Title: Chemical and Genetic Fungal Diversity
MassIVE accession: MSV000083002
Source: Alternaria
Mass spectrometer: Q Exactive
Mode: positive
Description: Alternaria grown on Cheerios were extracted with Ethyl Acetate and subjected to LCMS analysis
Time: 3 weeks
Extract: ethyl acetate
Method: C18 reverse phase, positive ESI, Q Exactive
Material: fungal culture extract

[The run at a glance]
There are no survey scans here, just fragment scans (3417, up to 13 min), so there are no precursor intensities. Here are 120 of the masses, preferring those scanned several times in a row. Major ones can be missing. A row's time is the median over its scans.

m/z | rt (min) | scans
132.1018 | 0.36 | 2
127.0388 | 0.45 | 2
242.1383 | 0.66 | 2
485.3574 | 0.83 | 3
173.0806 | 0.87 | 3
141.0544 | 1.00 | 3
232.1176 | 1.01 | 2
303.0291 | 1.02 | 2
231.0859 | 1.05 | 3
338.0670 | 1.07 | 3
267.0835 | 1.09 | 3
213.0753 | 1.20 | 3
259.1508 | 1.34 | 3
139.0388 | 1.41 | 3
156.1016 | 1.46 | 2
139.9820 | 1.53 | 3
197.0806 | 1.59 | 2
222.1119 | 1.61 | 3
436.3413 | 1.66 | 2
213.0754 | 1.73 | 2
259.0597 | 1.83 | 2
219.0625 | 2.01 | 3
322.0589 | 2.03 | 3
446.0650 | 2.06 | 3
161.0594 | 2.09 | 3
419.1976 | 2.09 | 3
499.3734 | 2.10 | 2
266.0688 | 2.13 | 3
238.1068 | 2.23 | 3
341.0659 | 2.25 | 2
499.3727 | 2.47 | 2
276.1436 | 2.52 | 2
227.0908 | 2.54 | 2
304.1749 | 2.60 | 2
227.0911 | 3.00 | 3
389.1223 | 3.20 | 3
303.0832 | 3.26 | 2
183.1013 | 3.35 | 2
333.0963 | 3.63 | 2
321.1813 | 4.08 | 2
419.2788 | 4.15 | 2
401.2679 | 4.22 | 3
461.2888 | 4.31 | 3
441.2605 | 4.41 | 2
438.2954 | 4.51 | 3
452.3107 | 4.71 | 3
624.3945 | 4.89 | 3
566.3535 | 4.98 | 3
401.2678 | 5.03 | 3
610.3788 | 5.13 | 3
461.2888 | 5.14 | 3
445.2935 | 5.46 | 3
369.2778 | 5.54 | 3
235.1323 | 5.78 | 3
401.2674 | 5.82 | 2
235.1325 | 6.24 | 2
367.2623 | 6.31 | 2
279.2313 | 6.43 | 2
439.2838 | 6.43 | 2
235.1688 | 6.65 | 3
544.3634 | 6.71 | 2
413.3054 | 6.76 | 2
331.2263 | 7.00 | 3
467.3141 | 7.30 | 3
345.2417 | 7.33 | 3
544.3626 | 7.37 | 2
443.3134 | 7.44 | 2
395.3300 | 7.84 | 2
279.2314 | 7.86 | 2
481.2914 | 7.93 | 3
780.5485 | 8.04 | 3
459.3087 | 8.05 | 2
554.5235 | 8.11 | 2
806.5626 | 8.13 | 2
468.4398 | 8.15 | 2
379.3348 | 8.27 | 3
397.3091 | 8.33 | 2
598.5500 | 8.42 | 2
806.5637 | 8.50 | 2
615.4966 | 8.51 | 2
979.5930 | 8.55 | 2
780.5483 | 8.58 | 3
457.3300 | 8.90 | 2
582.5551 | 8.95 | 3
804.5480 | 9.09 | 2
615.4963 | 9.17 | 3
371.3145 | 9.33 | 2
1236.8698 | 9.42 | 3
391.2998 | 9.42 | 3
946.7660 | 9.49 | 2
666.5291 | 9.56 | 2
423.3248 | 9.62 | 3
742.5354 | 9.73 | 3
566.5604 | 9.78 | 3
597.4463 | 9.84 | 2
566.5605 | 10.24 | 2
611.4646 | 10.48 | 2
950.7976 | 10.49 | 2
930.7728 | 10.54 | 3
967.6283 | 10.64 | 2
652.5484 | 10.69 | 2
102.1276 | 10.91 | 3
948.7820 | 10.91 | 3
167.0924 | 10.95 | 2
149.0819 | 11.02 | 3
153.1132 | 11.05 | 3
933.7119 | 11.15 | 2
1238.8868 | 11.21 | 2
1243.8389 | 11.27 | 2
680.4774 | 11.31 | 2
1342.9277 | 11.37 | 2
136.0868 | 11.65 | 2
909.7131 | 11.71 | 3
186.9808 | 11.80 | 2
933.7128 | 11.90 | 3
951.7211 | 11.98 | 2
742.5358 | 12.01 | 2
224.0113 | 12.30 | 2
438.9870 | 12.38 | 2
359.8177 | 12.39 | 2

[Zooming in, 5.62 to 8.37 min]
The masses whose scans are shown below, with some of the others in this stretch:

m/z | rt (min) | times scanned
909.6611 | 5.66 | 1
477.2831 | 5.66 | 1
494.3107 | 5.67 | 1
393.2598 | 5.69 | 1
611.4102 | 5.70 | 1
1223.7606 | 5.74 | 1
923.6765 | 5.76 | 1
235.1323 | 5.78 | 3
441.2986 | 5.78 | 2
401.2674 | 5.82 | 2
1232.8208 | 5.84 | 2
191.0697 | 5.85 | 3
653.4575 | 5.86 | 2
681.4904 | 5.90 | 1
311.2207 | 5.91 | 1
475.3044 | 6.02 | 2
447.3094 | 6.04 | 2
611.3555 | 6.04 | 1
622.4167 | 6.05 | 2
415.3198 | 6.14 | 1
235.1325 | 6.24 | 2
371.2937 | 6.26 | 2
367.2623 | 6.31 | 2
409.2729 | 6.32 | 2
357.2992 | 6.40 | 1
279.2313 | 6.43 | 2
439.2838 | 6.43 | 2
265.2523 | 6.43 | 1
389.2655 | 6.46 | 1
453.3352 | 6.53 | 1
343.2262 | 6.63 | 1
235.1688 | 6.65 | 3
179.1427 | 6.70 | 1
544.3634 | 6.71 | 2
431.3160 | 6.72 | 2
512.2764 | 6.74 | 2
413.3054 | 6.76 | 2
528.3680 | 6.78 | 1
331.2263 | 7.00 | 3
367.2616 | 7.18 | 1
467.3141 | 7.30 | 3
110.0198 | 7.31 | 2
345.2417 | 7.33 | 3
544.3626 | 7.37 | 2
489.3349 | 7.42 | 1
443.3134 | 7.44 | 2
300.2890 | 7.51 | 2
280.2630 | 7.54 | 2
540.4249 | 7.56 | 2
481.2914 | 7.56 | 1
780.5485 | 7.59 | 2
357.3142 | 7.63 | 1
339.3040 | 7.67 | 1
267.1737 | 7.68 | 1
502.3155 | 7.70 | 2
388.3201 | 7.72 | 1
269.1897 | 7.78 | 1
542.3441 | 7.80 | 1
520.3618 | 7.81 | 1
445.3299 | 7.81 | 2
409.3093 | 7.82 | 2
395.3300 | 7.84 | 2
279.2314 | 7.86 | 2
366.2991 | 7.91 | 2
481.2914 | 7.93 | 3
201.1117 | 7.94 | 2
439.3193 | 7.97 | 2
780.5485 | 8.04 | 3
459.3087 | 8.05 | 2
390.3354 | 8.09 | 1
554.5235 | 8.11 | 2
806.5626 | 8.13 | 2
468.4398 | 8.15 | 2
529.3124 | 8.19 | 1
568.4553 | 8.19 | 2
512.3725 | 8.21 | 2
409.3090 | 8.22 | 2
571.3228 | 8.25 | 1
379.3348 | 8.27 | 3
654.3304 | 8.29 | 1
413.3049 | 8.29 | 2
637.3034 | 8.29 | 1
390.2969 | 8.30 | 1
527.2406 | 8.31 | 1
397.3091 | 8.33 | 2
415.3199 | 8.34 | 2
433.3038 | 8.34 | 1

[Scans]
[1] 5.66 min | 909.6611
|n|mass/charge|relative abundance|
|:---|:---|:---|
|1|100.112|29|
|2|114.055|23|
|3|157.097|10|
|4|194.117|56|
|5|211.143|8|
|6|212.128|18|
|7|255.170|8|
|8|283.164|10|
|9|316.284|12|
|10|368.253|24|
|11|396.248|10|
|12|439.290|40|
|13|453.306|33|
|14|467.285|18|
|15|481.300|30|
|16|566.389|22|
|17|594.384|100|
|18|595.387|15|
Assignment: Small ions: 157.097 C7H13N2O2+, 114.055 C5H8NO2+, 100.112 C6H14N+. No formula scored well. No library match.

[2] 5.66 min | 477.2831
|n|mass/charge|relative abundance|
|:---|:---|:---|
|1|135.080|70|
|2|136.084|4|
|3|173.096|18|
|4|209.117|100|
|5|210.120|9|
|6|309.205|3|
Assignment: [M+H]+ of C27H40O7, probably CCCCOCCOCC(O)COc1ccc(C(C)(C)c2ccc(OCC(O)CO)cc2)cc1. Confidence 0.74. Class: Benzene and substituted derivatives.
Peaks:
209.117 = C12H17O3+
173.096 = C12H13O+
135.080 = C9H11O+
Ranked candidates for C27H40O7 [M+H]+:
0.74 CCCCOCCOCC(O)COc1ccc(C(C)(C)c2ccc(OCC(O)CO)cc2)cc1
0.26 other

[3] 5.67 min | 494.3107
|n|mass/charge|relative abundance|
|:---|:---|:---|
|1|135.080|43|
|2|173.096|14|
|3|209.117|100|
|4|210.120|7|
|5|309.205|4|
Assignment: Appears at about the same time as scan 2, and together they fit one molecule, C27H40O7, as [M+H]+ there and [M+NH4]+ here. [M+NH4]+ of C27H40O7, probably CCCCOCCOCC(O)COc1ccc(C(C)(C)c2ccc(OCC(O)CO)cc2)cc1. Confidence 0.78. Class: Benzene and substituted derivatives.
Peaks:
209.117 = C12H17O3+
173.096 = C12H13O+
135.080 = C9H11O+
Ranked candidates for C27H40O7 [M+NH4]+:
0.78 CCCCOCCOCC(O)COc1ccc(C(C)(C)c2ccc(OCC(O)CO)cc2)cc1
0.22 other

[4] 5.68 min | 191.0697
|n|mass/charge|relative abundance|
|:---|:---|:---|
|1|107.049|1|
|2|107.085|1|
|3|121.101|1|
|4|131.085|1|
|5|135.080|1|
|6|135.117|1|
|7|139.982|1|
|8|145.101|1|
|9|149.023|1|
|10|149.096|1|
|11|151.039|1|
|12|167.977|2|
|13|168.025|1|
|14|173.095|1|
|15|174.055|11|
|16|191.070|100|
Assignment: Reads as calcium adduct ion (CaC5H15N2O3+). Confidence 0.74.

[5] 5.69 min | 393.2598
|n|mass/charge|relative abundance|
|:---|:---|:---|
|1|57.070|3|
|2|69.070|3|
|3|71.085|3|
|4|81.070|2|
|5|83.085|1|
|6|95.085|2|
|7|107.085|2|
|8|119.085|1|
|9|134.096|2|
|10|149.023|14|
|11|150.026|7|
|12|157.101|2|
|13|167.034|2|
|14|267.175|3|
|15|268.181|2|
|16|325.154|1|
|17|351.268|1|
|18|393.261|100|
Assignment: Tentative composition C21H38NaO5+. This ion alone may not settle the call.

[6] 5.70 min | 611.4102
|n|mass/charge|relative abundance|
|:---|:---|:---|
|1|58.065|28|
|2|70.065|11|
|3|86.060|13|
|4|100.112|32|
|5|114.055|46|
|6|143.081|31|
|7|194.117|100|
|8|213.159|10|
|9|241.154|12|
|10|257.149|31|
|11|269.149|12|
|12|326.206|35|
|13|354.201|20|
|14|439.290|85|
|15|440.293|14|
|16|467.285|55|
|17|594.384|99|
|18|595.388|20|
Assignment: Ion C30H55N6O7+, likely [M+NH4]+ of C30H51N5O7; structure open. Confidence 0.81. Class: Peptidomimetics.
Peaks:
594.384 = C30H52N5O7+ (NH3 lost)
467.285 = C23H39N4O6+ (C7H16N2O lost)
439.290 = C22H39N4O5+ (C8H16N2O2 lost)
354.201 = C17H28N3O5+
326.206 = C16H28N3O4+
269.149 = C13H21N2O4+
257.149 = C12H21N2O4+
241.154 = C12H21N2O3+
213.159 = C11H21N2O2+
194.117 = C11H16NO2+
143.081 = C6H11N2O2+
114.055 = C5H8NO2+
100.112 = C6H14N+
86.060 = C4H8NO+
70.065 = C4H8N+
58.065 = C3H8N+

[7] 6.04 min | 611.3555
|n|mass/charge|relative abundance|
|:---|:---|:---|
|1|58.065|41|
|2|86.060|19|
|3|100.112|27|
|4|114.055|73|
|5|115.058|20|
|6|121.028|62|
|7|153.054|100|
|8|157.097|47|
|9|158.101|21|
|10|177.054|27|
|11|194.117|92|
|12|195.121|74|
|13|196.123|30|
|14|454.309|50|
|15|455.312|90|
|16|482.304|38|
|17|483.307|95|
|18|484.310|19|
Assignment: Small ions: 157.097 C7H13N2O2+, 153.054 C8H9O3+, 114.055 C5H8NO2+, 100.112 C6H14N+, 86.060 C4H8NO+, 58.065 C3H8N+. No formula scored well. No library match.

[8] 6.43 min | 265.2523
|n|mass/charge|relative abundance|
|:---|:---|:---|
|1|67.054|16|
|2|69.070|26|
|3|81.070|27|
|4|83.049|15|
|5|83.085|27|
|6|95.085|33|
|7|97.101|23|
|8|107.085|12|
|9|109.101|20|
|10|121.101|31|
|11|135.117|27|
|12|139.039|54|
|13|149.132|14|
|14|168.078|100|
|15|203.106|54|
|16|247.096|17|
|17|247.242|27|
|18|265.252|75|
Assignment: Ion formula C18H33O+; adduct and structure open. Confidence 0.99.
Peaks:
265.252 = C18H33O+ (precursor)
247.242 = C18H31+ (H2O lost)
149.132 = C11H17+ (C7H16O lost)
135.117 = C10H15+ (C8H18O lost)
109.101 = C8H13+ (C10H20O lost)
107.085 = C8H11+ (C10H22O lost)
97.101 = C7H13+ (C11H20O lost)
95.085 = C7H11+ (C11H22O lost)
83.085 = C6H11+ (C12H22O lost)
83.049 = C5H7O+ (C13H26 lost)
81.070 = C6H9+ (C12H24O lost)
69.070 = C5H9+ (C13H24O lost)
67.054 = C5H7+ (C13H26O lost)

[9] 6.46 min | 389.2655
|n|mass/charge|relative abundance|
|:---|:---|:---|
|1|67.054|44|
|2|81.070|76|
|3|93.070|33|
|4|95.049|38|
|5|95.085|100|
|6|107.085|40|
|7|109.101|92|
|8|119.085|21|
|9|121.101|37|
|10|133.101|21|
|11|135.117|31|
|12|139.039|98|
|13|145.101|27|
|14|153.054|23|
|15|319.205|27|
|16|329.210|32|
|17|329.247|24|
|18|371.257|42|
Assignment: Ion C22H38NaO4+, likely [M+Na]+ of C22H38O4; structure open. This scan alone may not settle the call. Confidence 0.77.
Peaks:
329.247 = C22H33O2+
153.054 = C8H9O3+
145.101 = C11H13+
139.039 = C7H7O3+
135.117 = C10H15+
133.101 = C10H13+
119.085 = C9H11+
109.101 = C8H13+
107.085 = C8H11+
95.085 = C7H11+
95.049 = C6H7O+
93.070 = C7H9+
81.070 = C6H9+
67.054 = C5H7+

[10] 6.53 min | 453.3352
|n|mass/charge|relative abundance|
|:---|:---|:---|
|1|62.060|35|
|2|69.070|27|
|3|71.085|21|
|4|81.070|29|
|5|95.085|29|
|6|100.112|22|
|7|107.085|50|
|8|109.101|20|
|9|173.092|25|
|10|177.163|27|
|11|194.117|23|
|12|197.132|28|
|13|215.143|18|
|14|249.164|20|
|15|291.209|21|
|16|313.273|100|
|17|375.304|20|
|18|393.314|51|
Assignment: Precursor loses C2H4O2 to 393.314. Small ions: 173.092 C7H13N2O3+, 109.101 C8H13+, 107.085 C8H11+, 100.112 C6H14N+, 95.085 C7H11+, 81.070 C6H9+, 71.085 C5H11+, 69.070 C5H9+, 62.060 C2H8NO+. No formula scored well. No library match.

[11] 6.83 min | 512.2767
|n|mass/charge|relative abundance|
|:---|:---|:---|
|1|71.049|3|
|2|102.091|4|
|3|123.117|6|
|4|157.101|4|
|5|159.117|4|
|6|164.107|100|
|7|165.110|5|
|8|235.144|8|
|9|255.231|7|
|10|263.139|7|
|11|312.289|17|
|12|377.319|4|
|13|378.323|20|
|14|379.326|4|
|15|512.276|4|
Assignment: Tentative composition C27H43ClNO6+. This scan alone may not settle the call. Confidence 0.78.
Peaks:
512.276 = C27H43ClNO6+ (precursor)
312.289 = C19H38NO2+ (C8H5ClO4 lost)
255.231 = C16H31O2+
164.107 = C10H14NO+
123.117 = C9H15+

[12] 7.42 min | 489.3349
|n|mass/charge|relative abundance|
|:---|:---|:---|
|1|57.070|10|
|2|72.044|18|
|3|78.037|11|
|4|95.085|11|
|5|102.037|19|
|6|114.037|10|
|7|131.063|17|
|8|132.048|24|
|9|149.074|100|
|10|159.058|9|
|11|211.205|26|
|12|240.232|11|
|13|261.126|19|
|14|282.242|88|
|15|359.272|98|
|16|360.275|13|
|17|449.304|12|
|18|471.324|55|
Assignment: Ion C25H49N2O5S+, likely [M+H]+ of C25H48N2O5S; structure open. Confidence 0.99. Class: Fatty Acyls.
Peaks:
471.324 = C25H47N2O4S+ (H2O lost)
449.304 = C22H45N2O5S+ (C3H4 lost)
359.272 = C19H39N2O2S+ (C6H10O3 lost)
282.242 = C17H32NO2+
240.232 = C15H30NO+
211.205 = C14H27O+
159.058 = C6H11N2OS+
149.074 = C5H13N2OS+
132.048 = C5H10NOS+
131.063 = C5H11N2S+
114.037 = C5H8NS+
102.037 = C4H8NS+
95.085 = C7H11+
78.037 = C2H8NS+
72.044 = C3H6NO+
57.070 = C4H9+
Ranked candidates for C25H48N2O5S [M+H]+:
0.12 CCCCCCCCCCCCCC(=O)SCCNC(=O)CCNC(=O)C(O)C(C)(C)CO (in silico)
0.88 other

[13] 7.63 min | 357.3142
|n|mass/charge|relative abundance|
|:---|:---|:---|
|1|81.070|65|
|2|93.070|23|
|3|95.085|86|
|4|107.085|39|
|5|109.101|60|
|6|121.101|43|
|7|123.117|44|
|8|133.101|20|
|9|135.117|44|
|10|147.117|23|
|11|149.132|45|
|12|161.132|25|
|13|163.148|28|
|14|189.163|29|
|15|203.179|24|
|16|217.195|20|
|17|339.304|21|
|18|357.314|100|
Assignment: Ion formula C25H41O+; adduct and structure open. Confidence 0.99.
Peaks:
357.314 = C25H41O+ (precursor)
339.304 = C25H39+ (H2O lost)
217.195 = C16H25+ (C9H16O lost)
203.179 = C15H23+ (C10H18O lost)
189.163 = C14H21+ (C11H20O lost)
163.148 = C12H19+ (C13H22O lost)
161.132 = C12H17+ (C13H24O lost)
149.132 = C11H17+
147.117 = C11H15+
135.117 = C10H15+
133.101 = C10H13+
123.117 = C9H15+
109.101 = C8H13+
107.085 = C8H11+
95.085 = C7H11+
93.070 = C7H9+
81.070 = C6H9+

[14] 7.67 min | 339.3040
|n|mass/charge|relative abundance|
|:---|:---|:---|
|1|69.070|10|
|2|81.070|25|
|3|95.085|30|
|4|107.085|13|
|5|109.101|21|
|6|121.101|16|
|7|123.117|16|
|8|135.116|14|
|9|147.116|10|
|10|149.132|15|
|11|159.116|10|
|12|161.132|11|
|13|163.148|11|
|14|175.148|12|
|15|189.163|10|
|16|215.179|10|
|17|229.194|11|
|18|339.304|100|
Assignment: Tentative composition C25H39+. Confidence 0.58.
Peaks:
339.304 = C25H39+ (precursor)
229.194 = C17H25+ (C8H14 lost)
215.179 = C16H23+ (C9H16 lost)
189.163 = C14H21+ (C11H18 lost)
175.148 = C13H19+ (C12H20 lost)
163.148 = C12H19+ (C13H20 lost)
161.132 = C12H17+ (C13H22 lost)
159.116 = C12H15+ (C13H24 lost)
149.132 = C11H17+ (C14H22 lost)
147.116 = C11H15+ (C14H24 lost)
135.116 = C10H15+
123.117 = C9H15+
109.101 = C8H13+
107.085 = C8H11+
95.085 = C7H11+
81.070 = C6H9+
69.070 = C5H9+

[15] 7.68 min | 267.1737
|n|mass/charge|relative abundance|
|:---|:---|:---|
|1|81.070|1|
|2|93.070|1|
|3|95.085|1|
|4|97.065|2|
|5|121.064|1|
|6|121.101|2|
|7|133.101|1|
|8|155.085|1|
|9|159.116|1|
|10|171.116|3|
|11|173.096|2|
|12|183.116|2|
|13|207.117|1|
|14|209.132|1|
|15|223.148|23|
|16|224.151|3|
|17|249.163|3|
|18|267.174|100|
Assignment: Ion formula C19H23O+; adduct and structure open. Confidence 0.99.
Peaks:
267.174 = C19H23O+ (precursor)
249.163 = C19H21+ (H2O lost)
223.148 = C17H19+ (C2H4O lost)
183.116 = C14H15+ (C5H8O lost)
173.096 = C12H13O+ (C7H10 lost)
171.116 = C13H15+ (C6H8O lost)
155.085 = C12H11+ (C7H12O lost)
97.065 = C6H9O+ (C13H14 lost)
95.085 = C7H11+ (C12H12O lost)

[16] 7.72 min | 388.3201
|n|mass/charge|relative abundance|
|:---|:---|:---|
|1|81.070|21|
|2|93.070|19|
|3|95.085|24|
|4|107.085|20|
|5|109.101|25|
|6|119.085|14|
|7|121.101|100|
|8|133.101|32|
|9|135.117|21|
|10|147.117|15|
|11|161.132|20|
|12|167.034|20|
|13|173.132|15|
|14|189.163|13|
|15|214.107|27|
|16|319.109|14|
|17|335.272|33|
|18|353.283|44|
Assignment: Ion C25H42NO2+, likely [M+NH4]+ of C25H38O2; structure open. Confidence 0.98.
Peaks:
353.283 = C25H37O+ (H2O + NH3 lost)
335.272 = C25H35+ (2 H2O + NH3 lost)
189.163 = C14H21+ (C11H21NO2 lost)
173.132 = C13H17+
161.132 = C12H17+
147.117 = C11H15+
135.117 = C10H15+
133.101 = C10H13+
119.085 = C9H11+
109.101 = C8H13+
107.085 = C8H11+
95.085 = C7H11+
93.070 = C7H9+
81.070 = C6H9+

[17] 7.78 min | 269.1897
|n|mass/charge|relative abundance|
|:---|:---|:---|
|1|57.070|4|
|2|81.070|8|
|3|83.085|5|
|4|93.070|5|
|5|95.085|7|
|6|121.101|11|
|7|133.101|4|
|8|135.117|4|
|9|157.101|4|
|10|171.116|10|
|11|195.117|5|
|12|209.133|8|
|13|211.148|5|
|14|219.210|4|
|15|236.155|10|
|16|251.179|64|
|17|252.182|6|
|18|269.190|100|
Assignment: Ion formula C19H25O+; adduct and structure open. Confidence 1.00.
Peaks:
269.190 = C19H25O+ (precursor)
251.179 = C19H23+ (H2O lost)
236.155 = C18H20+•
211.148 = C16H19+ (C3H6O lost)
209.133 = C16H17+ (C3H8O lost)
195.117 = C15H15+ (C4H10O lost)
171.116 = C13H15+ (C6H10O lost)
157.101 = C12H13+ (C7H12O lost)
135.117 = C10H15+ (C9H10O lost)
133.101 = C10H13+ (C9H12O lost)
95.085 = C7H11+ (C12H14O lost)
93.070 = C7H9+ (C12H16O lost)
83.085 = C6H11+ (C13H14O lost)
81.070 = C6H9+ (C13H16O lost)
57.070 = C4H9+

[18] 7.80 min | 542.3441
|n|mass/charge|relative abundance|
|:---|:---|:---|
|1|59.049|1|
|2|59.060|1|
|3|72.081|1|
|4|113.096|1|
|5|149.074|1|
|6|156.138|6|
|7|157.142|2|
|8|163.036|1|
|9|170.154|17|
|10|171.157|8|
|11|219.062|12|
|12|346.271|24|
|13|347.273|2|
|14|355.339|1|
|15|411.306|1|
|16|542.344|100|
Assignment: Small ions: 170.154 C10H20NO+, 156.138 C9H18NO+, 59.049 C3H7O+. No formula scored well. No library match.

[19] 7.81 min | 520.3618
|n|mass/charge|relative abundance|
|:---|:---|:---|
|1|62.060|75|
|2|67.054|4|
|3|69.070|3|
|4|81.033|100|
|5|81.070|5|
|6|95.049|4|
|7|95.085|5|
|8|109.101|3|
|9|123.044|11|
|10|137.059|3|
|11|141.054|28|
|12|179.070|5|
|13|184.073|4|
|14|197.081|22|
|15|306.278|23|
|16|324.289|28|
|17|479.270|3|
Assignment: Formula only (level 4): ion C30H50NO6+; adduct uncertain.
Peaks:
324.289 = C20H38NO2+ (C10H12O4 lost)
306.278 = C20H36NO+
197.081 = C10H13O4+
179.070 = C10H11O3+
141.054 = C7H9O3+
123.044 = C7H7O2+
95.085 = C7H11+
81.070 = C6H9+
81.033 = C5H5O+
62.060 = C2H8NO+

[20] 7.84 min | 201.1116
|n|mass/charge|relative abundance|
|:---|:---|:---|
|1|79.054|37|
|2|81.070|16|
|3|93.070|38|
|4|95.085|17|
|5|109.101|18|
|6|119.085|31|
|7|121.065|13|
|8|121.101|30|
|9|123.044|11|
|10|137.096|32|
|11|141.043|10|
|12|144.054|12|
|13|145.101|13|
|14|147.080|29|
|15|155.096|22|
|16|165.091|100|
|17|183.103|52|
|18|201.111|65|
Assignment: Ion C10H17O4+, likely [M+H]+ of C10H16O4; structure open. Confidence 0.90.
Peaks:
201.111 = C10H17O4+ (precursor)
165.091 = C10H13O2+ (2 H2O lost)
147.080 = C10H11O+ (3 H2O lost)
137.096 = C9H13O+ (CH2O2 + H2O lost)
123.044 = C7H7O2+
121.065 = C8H9O+
119.085 = C9H11+
109.101 = C8H13+ (C2H4O4 lost)
95.085 = C7H11+ (C3H6O4 lost)
93.070 = C7H9+ (C3H8O4 lost)
81.070 = C6H9+ (C4H8O4 lost)
79.054 = C6H7+ (C4H10O4 lost)

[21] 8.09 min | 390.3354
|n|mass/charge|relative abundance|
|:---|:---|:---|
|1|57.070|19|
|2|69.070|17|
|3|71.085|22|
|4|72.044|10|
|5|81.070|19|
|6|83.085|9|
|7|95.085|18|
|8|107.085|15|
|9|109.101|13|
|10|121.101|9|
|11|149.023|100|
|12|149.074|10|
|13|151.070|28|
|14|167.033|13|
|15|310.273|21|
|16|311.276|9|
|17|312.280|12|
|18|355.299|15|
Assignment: Tentative composition C25H44NO2+. This scan alone may not settle the call. Confidence 0.76.
Peaks:
355.299 = C25H39O+ (H2O + NH3 lost)
312.280 = C23H36+•
310.273 = C19H36NO2+ (C6H8 lost)
109.101 = C8H13+
107.085 = C8H11+
95.085 = C7H11+
83.085 = C6H11+
81.070 = C6H9+
71.085 = C5H11+
69.070 = C5H9+
57.070 = C4H9+

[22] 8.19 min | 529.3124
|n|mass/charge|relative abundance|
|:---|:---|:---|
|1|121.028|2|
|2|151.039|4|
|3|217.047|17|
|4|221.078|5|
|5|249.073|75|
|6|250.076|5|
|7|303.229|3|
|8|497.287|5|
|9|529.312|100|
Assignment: Ion C29H46NaO7+, likely [M+Na]+ of C29H46O7; structure open. Confidence 0.97.
Peaks:
529.312 = C29H46NaO7+ (precursor)
497.287 = C28H42NaO6+ (CH4O lost)
249.073 = C11H14NaO5+
221.078 = C10H14NaO4+
217.047 = C10H10NaO4+
151.039 = C8H7O3+

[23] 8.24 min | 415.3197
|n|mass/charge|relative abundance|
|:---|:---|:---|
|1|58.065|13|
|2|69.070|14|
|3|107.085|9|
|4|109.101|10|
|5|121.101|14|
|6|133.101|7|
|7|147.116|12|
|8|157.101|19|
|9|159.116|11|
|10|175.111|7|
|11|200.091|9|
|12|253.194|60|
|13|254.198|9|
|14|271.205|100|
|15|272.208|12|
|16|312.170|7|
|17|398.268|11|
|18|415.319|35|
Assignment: Likely diosgenin, CC1CCC2(OC1)OC1CC3C4CC=C5CC(O)CCC5(C)C4CCC3(C)C1C2C or a close isomer (C27H42O3, [M+H]+). Confidence 0.77.
Peaks:
415.319 = C27H43O3+ (precursor)
271.205 = C19H27O+ (C8H16O2 lost)
253.194 = C19H25+ (C8H18O3 lost)
175.111 = C12H15O+
159.116 = C12H15+
157.101 = C12H13+
147.116 = C11H15+
133.101 = C10H13+
109.101 = C8H13+
107.085 = C8H11+
69.070 = C5H9+
Ranked candidates for C27H42O3 [M+H]+:
0.22 diosgenin, CC1CCC2(OC1)OC1CC3C4CC=C5CC(O)CCC5(C)C4CCC3(C)C1C2C
0.07 CC1CCC2(OC1)OC1CC3C4CC(O)C5CC=CCC5(C)C4CCC3(C)C1C2C
0.04 Pseudodiosgenin, CC1=C(CCC(C)CO)OC2CC3C4CC=C5CC(O)CCC5(C)C4CCC3(C)C12
0.67 other

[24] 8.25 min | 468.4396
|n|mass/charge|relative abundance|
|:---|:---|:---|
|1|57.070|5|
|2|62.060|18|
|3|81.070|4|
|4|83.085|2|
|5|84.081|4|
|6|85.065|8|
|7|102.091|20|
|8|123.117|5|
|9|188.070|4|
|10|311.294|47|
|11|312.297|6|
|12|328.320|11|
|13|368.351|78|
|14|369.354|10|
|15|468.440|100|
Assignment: Likely CCCCCCCCCCCCCCCCCC(=O)OCCN1C(C)(C)CC(O)CC1(C)C or a close isomer (C29H57NO3, [M+H]+). Confidence 0.71. Class: Fatty Acyls.
Peaks:
468.440 = C29H58NO3+ (precursor)
368.351 = C23H46NO2+ (C6H12O lost)
328.320 = C20H42NO2+ (C9H16O lost)
311.294 = C20H39O2+ (C9H19NO lost)
123.117 = C9H15+
102.091 = C5H12NO+
85.065 = C5H9O+
84.081 = C5H10N+
81.070 = C6H9+
62.060 = C2H8NO+
57.070 = C4H9+

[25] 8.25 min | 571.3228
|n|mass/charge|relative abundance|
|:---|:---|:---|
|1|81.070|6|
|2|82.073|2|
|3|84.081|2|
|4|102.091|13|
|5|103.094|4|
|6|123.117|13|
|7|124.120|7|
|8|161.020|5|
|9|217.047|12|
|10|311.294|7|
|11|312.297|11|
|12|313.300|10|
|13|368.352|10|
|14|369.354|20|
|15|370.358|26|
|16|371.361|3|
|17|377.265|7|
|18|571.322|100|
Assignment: Ion C31H48NaO8+, likely [M+Na]+ of C31H48O8; structure open.

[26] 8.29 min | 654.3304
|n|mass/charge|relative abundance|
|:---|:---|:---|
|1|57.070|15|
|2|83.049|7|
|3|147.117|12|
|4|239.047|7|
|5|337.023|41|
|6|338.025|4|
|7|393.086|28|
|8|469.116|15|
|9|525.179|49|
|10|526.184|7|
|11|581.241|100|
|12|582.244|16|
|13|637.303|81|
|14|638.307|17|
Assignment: [M+NH4]+ of C33H50O8P2; best candidate, uncertain: CC(C)(C)c1ccc(OP2(=O)OCC3(CO2)COP(=O)(Oc2ccc(C(C)(C)C)cc2C(C)(C)C)OC3)c(C(C)(C)C)c1. Confidence 0.65. Class: Organic phosphoric acids and derivatives.
Peaks:
637.303 = C33H51O8P2+ (NH3 lost)
581.241 = C29H43O8P2+ (C4H11N lost)
525.179 = C25H35O8P2+ (C8H19N lost)
469.116 = C21H27O8P2+ (C12H27N lost)
393.086 = C15H23O8P2+
337.023 = C11H15O8P2+
239.047 = C11H12O4P+
147.117 = C11H15+
83.049 = C5H7O+
57.070 = C4H9+
Ranked candidates for C33H50O8P2 [M+NH4]+:
0.65 CC(C)(C)c1ccc(OP2(=O)OCC3(CO2)COP(=O)(Oc2ccc(C(C)(C)C)cc2C(C)(C)C)OC3)c(C(C)(C)C)c1
0.35 other

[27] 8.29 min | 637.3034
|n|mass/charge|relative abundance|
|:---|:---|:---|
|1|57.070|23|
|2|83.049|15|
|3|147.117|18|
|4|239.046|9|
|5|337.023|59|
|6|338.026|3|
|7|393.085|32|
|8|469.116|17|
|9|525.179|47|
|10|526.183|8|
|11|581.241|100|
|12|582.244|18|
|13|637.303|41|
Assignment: Comes out with scan 26, and the two masses fit one molecule, C33H50O8P2, as [M+NH4]+ there and [M+H]+ here. So this ion is probably C33H51O8P2+.
Peaks:
637.303 = C33H51O8P2+ (precursor)
581.241 = C29H43O8P2+ (C4H8 lost)
525.179 = C25H35O8P2+ (C8H16 lost)
469.116 = C21H27O8P2+ (C12H24 lost)
393.085 = C15H23O8P2+
337.023 = C11H15O8P2+
239.046 = C11H12O4P+
147.117 = C11H15+
83.049 = C5H7O+
57.070 = C4H9+
Ranked candidates for C33H50O8P2 [M+H]+:
0.47 CC(C)(C)c1ccc(OP2(=O)OCC3(CO2)COP(=O)(Oc2ccc(C(C)(C)C)cc2C(C)(C)C)OC3)c(C(C)(C)C)c1
0.53 other

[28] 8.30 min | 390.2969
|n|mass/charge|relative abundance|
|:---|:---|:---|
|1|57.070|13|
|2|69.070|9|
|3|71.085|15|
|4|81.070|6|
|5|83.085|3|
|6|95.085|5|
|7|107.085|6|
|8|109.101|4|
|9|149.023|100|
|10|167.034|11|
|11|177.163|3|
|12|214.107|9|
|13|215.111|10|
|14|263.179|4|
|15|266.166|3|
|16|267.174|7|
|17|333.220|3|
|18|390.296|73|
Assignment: Tentative composition C22H41NNaO3+. This ion alone may not settle the call.

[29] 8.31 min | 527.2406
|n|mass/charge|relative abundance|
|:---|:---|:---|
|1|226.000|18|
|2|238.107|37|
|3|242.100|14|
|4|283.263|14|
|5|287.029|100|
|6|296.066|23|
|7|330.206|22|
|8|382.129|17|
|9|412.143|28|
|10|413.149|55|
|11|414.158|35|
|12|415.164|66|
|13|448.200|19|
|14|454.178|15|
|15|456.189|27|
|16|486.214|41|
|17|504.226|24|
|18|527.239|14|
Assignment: No formula scored well. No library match.

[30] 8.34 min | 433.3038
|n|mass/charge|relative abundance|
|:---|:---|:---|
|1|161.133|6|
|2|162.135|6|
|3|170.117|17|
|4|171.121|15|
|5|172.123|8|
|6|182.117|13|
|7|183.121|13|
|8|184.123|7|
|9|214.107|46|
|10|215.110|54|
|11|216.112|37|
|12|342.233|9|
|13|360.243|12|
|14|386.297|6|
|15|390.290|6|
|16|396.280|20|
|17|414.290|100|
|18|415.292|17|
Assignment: Small ions: 170.117 C9H16NO2+, 161.133 C12H17+. No formula scored well. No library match.

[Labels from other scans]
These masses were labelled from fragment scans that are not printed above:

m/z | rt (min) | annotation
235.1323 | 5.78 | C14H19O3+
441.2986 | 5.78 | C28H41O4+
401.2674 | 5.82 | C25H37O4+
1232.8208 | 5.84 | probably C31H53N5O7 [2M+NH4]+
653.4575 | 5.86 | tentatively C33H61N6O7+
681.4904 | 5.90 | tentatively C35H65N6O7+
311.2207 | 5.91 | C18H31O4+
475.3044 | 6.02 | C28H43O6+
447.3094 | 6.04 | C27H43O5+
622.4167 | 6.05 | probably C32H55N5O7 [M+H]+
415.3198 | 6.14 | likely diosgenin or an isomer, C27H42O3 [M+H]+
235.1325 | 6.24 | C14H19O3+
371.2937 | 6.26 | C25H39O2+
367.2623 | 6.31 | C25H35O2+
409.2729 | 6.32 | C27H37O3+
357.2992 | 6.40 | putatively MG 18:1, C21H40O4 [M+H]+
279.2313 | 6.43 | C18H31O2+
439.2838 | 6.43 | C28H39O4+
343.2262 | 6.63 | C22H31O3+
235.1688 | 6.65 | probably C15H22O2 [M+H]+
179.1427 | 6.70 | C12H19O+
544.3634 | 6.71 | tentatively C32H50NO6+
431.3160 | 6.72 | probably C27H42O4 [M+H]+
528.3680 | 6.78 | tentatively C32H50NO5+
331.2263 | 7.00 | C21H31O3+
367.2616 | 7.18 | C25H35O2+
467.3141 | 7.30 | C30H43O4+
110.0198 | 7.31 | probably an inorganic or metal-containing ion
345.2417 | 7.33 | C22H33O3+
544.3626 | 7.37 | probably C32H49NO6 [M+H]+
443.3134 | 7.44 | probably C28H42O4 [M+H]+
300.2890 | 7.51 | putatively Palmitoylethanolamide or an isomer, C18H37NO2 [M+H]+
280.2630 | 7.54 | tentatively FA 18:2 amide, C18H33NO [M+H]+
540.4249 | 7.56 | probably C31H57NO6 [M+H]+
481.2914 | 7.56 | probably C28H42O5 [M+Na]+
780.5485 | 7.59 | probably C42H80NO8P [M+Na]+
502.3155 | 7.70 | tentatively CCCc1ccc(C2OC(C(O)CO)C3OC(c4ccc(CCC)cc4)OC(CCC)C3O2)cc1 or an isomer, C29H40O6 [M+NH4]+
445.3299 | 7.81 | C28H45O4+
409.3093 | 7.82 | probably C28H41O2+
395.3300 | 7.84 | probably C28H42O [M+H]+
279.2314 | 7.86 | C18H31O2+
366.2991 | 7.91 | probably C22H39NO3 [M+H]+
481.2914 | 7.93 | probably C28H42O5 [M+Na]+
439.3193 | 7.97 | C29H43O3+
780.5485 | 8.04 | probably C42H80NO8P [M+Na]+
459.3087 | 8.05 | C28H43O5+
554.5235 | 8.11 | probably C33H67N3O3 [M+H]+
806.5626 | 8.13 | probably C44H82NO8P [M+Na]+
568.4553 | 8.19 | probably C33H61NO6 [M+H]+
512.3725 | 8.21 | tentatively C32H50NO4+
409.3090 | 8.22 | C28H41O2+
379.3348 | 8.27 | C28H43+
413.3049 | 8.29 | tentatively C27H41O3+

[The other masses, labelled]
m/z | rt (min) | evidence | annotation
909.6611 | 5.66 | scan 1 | not assigned
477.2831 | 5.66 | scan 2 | likely CCCCOCCOCC(O)COc1ccc(C(C)(C)c2ccc(OCC(O)CO)cc2)cc1, C27H40O7 [M+H]+, usually a lab contaminant
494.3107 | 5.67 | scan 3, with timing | probably [M+NH4]+ of the molecule that gives 477.2831 (C27H40O7), usually a lab contaminant
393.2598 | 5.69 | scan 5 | tentatively C21H38NaO5+
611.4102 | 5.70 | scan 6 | probably C30H51N5O7 [M+NH4]+
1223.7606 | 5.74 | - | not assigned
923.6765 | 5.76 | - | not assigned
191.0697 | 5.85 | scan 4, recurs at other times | probably a calcium adduct ion (perhaps background, or a peak's tail)
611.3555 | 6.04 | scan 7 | not assigned
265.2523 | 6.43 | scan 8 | C18H33O+
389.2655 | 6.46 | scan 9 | probably C22H38O4 [M+Na]+
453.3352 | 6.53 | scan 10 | not assigned
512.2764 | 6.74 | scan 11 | tentatively C27H43ClNO6+
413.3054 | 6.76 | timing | probably [M+H-H2O]+ of the molecule that gives 431.3160 (C27H42O4)
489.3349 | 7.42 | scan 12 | probably C25H48N2O5S [M+H]+
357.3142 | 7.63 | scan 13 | C25H41O+
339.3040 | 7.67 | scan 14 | tentatively C25H39+
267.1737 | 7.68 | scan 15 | C19H23O+
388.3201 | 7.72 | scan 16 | probably C25H38O2 [M+NH4]+
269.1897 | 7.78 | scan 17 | C19H25O+
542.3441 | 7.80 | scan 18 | not assigned
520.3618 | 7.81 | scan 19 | C30H50NO6+
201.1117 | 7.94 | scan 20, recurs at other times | probably C10H16O4 [M+H]+ (perhaps background, or a peak's tail)
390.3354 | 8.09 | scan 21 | tentatively C25H44NO2+
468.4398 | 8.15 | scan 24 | likely CCCCCCCCCCCCCCCCCC(=O)OCCN1C(C)(C)CC(O)CC1(C)C or an isomer, C29H57NO3 [M+H]+, usually a lab contaminant
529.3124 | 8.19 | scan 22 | probably C29H46O7 [M+Na]+
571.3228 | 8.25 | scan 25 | probably C31H48O8 [M+Na]+
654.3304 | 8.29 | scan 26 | tentatively CC(C)(C)c1ccc(OP2(=O)OCC3(CO2)COP(=O)(Oc2ccc(C(C)(C)C)cc2C(C)(C)C)OC3)c(C(C)(C)C)c1, C33H50O8P2 [M+NH4]+, usually a lab contaminant
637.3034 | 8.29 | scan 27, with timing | probably [M+H]+ of the molecule that gives 654.3304 (C33H50O8P2), usually a lab contaminant
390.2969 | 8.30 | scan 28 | tentatively C22H41NNaO3+
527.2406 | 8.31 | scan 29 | not assigned
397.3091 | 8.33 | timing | probably [M+H-H2O]+ of the molecule that gives 415.3199 (likely diosgenin or an isomer)
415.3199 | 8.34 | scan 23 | likely diosgenin or an isomer, C27H42O3 [M+H]+
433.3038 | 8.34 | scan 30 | not assigned

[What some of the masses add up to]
- At 5.66 min, 2 masses probably come from one molecule, likely CCCCOCCOCC(O)COc1ccc(C(C)(C)c2ccc(OCC(O)CO)cc2)cc1 (C27H40O7), usually a lab contaminant: 477.2831 [M+H]+ and 494.3107 [M+NH4]+.
- At 6.72 min, 2 masses probably come from one molecule, C27H42O4: 431.3160 [M+H]+ and 413.3054 [M+H-H2O]+.
- At 8.29 min, 2 masses probably come from one molecule, tentatively CC(C)(C)c1ccc(OP2(=O)OCC3(CO2)COP(=O)(Oc2ccc(C(C)(C)C)cc2C(C)(C)C)OC3)c(C(C)(C)C)c1 (C33H50O8P2), usually a lab contaminant: 654.3304 [M+NH4]+ and 637.3034 [M+H]+.
- At 8.34 min, 2 masses probably come from one molecule, likely diosgenin or an isomer (C27H42O3): 415.3199 [M+H]+ and 397.3091 [M+H-H2O]+.